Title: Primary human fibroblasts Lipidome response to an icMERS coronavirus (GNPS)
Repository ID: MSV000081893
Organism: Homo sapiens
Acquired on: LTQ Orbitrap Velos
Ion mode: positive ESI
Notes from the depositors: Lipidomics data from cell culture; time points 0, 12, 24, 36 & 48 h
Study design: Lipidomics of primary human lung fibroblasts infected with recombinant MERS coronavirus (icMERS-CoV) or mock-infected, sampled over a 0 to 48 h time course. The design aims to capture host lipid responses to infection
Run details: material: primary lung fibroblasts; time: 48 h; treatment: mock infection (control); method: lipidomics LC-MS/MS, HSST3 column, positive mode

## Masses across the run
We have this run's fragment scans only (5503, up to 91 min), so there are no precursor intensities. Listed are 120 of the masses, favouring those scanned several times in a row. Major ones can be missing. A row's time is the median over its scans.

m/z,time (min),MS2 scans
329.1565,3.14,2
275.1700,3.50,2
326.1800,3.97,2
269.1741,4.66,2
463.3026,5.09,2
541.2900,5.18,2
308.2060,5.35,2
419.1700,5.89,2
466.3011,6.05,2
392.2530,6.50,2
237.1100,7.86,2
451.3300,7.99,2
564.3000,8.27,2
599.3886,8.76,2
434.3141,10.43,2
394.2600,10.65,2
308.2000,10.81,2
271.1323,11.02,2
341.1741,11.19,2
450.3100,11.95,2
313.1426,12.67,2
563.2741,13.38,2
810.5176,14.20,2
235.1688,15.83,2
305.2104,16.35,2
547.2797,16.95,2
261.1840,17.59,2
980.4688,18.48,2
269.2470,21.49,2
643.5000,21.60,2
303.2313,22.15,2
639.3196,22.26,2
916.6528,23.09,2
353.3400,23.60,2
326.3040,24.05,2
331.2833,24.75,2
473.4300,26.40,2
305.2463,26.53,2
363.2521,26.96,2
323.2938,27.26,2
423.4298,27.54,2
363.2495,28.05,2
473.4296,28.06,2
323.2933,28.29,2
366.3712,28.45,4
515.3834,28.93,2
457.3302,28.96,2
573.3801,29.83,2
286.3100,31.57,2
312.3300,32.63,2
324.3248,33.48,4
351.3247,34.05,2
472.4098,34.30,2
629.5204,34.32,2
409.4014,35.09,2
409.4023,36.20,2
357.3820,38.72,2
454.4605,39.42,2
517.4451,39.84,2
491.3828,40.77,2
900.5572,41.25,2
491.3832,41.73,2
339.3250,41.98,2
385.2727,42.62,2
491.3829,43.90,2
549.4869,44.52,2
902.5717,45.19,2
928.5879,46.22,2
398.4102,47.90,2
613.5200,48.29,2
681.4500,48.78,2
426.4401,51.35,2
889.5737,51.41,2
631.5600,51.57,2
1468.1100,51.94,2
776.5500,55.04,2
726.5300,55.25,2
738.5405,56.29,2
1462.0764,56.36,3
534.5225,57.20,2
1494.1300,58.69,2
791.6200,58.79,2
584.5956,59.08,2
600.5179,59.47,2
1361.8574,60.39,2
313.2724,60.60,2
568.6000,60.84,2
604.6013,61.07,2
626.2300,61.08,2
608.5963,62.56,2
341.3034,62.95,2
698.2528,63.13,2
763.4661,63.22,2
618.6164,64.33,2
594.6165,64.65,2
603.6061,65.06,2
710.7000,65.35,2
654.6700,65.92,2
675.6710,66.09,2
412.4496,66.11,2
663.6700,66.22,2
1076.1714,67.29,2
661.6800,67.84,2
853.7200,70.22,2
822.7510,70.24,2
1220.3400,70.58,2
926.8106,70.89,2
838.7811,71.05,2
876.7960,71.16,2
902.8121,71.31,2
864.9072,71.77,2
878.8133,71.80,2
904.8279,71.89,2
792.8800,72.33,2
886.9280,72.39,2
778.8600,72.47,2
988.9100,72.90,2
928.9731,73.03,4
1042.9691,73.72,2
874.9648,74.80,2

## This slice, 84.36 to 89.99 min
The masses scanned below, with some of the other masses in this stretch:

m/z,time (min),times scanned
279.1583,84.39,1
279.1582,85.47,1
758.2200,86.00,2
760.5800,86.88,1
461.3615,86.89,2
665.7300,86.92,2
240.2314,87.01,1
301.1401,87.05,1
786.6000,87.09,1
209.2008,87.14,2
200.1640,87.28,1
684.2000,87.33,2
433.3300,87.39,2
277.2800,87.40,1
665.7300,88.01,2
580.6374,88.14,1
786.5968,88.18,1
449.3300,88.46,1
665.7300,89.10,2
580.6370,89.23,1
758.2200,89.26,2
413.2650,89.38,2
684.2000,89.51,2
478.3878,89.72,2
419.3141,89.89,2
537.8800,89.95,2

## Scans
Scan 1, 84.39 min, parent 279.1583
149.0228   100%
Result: [M+H]+ of C16H22O4; a weak lead is Dibutyl phthalate, CCCCOC(=O)c1ccccc1C(=O)OCCCC or something close to it. Estimated probability 0.52. Likely class: Benzene and substituted derivatives.
Annotated peaks: 149.0228 = C8H5O3+

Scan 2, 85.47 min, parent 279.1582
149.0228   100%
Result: [M+H]+ of C16H22O4; a weak lead is Dibutyl phthalate, CCCCOC(=O)c1ccccc1C(=O)OCCCC or something close to it. Estimated probability 0.52. Likely class: Benzene and substituted derivatives.
Annotated peaks: 149.0228 = C8H5O3+

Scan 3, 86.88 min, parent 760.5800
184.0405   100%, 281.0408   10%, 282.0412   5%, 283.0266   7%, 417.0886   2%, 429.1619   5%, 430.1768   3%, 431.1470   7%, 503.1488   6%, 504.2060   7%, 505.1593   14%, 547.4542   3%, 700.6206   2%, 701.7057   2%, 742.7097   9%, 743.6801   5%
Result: Tentative composition C42H83NO8P+. A better scan would help confirm this.

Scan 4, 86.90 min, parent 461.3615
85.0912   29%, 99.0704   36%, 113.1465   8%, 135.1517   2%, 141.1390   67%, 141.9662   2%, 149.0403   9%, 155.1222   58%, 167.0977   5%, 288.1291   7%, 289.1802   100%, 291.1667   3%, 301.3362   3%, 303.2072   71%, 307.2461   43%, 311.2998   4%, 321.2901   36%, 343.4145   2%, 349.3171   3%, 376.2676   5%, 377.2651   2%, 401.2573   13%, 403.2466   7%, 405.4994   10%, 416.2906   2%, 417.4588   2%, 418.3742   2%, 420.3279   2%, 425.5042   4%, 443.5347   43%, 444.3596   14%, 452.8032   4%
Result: Tentative composition C29H49O4+. A better scan would help confirm this. Much of the strong signal is not assigned to this ion.

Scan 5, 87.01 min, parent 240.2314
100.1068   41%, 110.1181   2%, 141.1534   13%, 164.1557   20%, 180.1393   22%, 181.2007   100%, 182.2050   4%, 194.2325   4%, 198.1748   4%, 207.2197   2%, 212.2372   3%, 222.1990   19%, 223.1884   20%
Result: Tentative composition C15H30NO+. A better scan would help confirm this. Much of the strong signal is not assigned to this ion.

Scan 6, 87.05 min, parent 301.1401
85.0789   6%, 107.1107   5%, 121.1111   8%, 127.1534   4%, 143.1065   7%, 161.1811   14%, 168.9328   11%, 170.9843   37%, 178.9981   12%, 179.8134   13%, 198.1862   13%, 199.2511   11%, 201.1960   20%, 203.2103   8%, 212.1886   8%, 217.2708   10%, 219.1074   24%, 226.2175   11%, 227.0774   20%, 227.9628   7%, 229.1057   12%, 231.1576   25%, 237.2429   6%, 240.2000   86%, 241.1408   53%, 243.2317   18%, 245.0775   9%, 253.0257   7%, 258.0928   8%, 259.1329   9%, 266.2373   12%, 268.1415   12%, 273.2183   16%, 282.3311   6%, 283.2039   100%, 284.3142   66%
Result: Tentative composition C16H22NaO4+. Much of the strong signal is not assigned to this ion.

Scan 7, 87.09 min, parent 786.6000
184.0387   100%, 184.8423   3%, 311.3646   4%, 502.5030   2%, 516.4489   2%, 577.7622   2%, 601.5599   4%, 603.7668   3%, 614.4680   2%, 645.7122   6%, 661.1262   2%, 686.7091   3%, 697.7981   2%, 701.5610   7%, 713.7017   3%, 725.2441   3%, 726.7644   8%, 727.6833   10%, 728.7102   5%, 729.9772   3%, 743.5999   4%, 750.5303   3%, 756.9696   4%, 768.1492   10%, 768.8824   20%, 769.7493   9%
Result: Tentatively the lipid PC 36:2 (C44H85NO8P, [M]+). Estimated probability 0.58.
Annotated peaks: 184.0387 = C11H6NO2+

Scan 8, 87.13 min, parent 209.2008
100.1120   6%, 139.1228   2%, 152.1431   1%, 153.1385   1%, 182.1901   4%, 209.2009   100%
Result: Ion C13H25N2+, likely [M+H]+ of C13H24N2; structure open. Estimated probability 0.82.
Annotated peaks: 100.1120 = C6H14N+; 139.1228 = C8H15N2+ (C5H10 lost); 152.1431 = C10H18N+ (C3H7N lost); 153.1385 = C9H17N2+ (C4H8 lost); 182.1901 = C12H24N+ (HCN lost); 209.2009 = precursor

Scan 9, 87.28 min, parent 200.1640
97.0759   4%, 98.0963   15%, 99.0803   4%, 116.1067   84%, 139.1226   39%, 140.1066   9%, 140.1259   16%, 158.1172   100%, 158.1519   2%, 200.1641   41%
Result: Ion C11H22NO2+, likely [M+H]+ of C11H21NO2; structure open. Estimated probability 0.74.
Annotated peaks: 98.0963 = C6H12N+; 116.1067 = C6H14NO+ (C5H8O lost); 140.1066 = C8H14NO+ (C3H8O lost); 158.1172 = C8H16NO2+ (C3H6 lost); 200.1641 = precursor

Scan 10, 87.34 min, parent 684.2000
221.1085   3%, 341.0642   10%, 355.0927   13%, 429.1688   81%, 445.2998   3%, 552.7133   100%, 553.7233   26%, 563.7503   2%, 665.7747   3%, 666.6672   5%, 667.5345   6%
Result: Reads as siloxane background ion. A better scan would help confirm this. Estimated probability 0.93.

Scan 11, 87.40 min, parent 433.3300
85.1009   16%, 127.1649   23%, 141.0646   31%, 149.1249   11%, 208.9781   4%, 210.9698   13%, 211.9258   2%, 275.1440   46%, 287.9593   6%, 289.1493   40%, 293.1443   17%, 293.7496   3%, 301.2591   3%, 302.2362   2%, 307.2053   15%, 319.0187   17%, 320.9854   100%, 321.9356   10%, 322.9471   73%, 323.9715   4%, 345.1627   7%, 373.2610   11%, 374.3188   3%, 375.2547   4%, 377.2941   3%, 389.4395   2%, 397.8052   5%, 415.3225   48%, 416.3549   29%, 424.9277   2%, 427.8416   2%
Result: Tentative composition C27H45O4+. Much of the strong signal is not assigned to this ion.

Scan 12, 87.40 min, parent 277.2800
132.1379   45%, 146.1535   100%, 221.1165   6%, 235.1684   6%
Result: Unassigned.

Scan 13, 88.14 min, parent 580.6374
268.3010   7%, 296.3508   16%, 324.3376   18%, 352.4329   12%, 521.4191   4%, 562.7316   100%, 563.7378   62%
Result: Reads as inorganic or metal-containing ion. Estimated probability 0.80.

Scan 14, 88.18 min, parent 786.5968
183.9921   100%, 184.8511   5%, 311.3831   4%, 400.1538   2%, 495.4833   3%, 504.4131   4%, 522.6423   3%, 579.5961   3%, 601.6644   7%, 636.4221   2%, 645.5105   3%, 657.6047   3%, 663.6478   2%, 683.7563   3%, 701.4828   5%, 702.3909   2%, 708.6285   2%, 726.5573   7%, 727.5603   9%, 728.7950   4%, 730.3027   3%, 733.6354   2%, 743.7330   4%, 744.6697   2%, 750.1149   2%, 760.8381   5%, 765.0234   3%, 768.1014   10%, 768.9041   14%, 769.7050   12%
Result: Tentative composition C44H85NO8P+. Estimated probability 0.68. Likely class: Glycerophospholipids.
Annotated peaks: 183.9921 = C7H5O4P+•; 601.6644 = C43H85+; 727.5603 = C42H80O7P+ (C2H5NO lost)

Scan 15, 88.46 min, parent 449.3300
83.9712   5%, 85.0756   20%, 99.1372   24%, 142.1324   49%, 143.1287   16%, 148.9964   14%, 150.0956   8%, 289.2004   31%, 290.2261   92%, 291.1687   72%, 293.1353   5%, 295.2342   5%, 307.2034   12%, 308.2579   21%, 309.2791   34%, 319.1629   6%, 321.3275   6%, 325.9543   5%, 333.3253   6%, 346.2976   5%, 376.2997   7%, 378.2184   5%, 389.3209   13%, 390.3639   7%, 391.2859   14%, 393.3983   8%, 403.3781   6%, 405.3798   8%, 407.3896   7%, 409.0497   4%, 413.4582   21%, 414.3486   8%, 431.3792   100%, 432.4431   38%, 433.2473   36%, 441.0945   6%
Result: Fragments with one fitting formula: 143.1287 C6H15N4+, 85.0756 C4H9N2+.

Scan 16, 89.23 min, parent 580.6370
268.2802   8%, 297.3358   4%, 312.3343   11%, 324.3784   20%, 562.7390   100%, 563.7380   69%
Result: Tentative composition C39H82NO+. A better scan would help confirm this.

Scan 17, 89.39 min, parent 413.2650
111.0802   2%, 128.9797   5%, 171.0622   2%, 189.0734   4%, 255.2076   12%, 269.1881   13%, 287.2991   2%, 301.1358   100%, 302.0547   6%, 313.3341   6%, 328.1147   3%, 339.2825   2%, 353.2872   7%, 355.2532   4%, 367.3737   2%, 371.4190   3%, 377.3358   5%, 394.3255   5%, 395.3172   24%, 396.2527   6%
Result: Tentative composition C24H38NaO4+.

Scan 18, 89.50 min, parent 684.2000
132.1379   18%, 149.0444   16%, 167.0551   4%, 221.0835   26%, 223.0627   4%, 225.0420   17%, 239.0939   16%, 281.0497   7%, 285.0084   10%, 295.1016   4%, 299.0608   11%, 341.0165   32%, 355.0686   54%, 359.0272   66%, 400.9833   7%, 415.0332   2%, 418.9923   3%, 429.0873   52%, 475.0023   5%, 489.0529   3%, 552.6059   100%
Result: Reads as siloxane background ion. Estimated probability 0.95.

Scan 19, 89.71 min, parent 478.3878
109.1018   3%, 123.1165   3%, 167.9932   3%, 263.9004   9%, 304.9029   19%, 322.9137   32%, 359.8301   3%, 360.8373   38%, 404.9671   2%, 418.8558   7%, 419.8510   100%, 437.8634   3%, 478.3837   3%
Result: Composition C29H52NO4+; not identified further. A better scan would help confirm this. Much of the strong signal is not assigned to this ion.

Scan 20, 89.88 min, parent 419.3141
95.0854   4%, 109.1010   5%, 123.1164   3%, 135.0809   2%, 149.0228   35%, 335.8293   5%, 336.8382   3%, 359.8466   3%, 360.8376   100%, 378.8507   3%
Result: Ion C26H43O4+, likely [M+H]+ of C26H42O4; structure open. Much of the strong signal is not assigned to this ion.

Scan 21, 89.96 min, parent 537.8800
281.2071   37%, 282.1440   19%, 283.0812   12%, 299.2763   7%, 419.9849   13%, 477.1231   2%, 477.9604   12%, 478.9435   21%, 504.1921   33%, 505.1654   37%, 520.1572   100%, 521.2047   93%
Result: Reads as inorganic or metal-containing ion. A better scan would help confirm this. Estimated probability 0.78.

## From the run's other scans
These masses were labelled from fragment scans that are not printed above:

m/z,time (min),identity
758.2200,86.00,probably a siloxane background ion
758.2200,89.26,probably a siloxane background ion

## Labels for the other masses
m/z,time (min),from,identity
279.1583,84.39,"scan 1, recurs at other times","tentatively Dibutyl phthalate or an isomer, C16H22O4 [M+H]+, usually a lab contaminant (perhaps background, or a peak's tail)"
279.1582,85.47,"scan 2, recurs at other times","tentatively Dibutyl phthalate or an isomer, C16H22O4 [M+H]+, usually a lab contaminant (perhaps background, or a peak's tail)"
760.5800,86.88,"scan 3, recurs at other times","tentatively C42H83NO8P+ (perhaps background, or a peak's tail)"
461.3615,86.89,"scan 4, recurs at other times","tentatively C29H49O4+ (the spectrum may be mixed) (perhaps background, or a peak's tail)"
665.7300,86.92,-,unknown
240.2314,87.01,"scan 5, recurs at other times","tentatively C15H30NO+ (the spectrum may be mixed) (perhaps background, or a peak's tail)"
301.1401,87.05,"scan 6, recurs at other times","tentatively C16H22NaO4+ (the spectrum may be mixed) (perhaps background, or a peak's tail)"
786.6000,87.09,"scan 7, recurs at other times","tentatively PC 36:2, C44H85NO8P [M]+ (perhaps background, or a peak's tail)"
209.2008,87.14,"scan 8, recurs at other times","probably C13H24N2 [M+H]+ (perhaps background, or a peak's tail)"
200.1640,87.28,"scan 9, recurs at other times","probably C11H21NO2 [M+H]+ (perhaps background, or a peak's tail)"
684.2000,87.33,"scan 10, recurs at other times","probably a siloxane background ion (perhaps background, or a peak's tail)"
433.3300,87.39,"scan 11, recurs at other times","tentatively C27H45O4+ (the spectrum may be mixed) (perhaps background, or a peak's tail)"
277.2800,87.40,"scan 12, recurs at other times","unknown (perhaps background, or a peak's tail)"
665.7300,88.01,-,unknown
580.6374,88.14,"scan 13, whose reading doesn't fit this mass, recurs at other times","unknown (perhaps background, or a peak's tail)"
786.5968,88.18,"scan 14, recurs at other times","tentatively C44H85NO8P+ (perhaps background, or a peak's tail)"
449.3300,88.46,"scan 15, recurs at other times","unknown (perhaps background, or a peak's tail)"
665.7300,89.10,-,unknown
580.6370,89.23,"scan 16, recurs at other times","tentatively C39H82NO+ (perhaps background, or a peak's tail)"
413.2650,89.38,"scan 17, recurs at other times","tentatively C24H38NaO4+ (perhaps background, or a peak's tail)"
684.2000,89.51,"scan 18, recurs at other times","probably a siloxane background ion (perhaps background, or a peak's tail)"
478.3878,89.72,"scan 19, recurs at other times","probably C29H52NO4+ (the spectrum may be mixed) (perhaps background, or a peak's tail)"
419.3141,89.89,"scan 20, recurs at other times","probably C26H42O4 [M+H]+ (the spectrum may be mixed) (perhaps background, or a peak's tail)"
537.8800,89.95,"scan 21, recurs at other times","probably an inorganic or metal-containing ion (perhaps background, or a peak's tail)"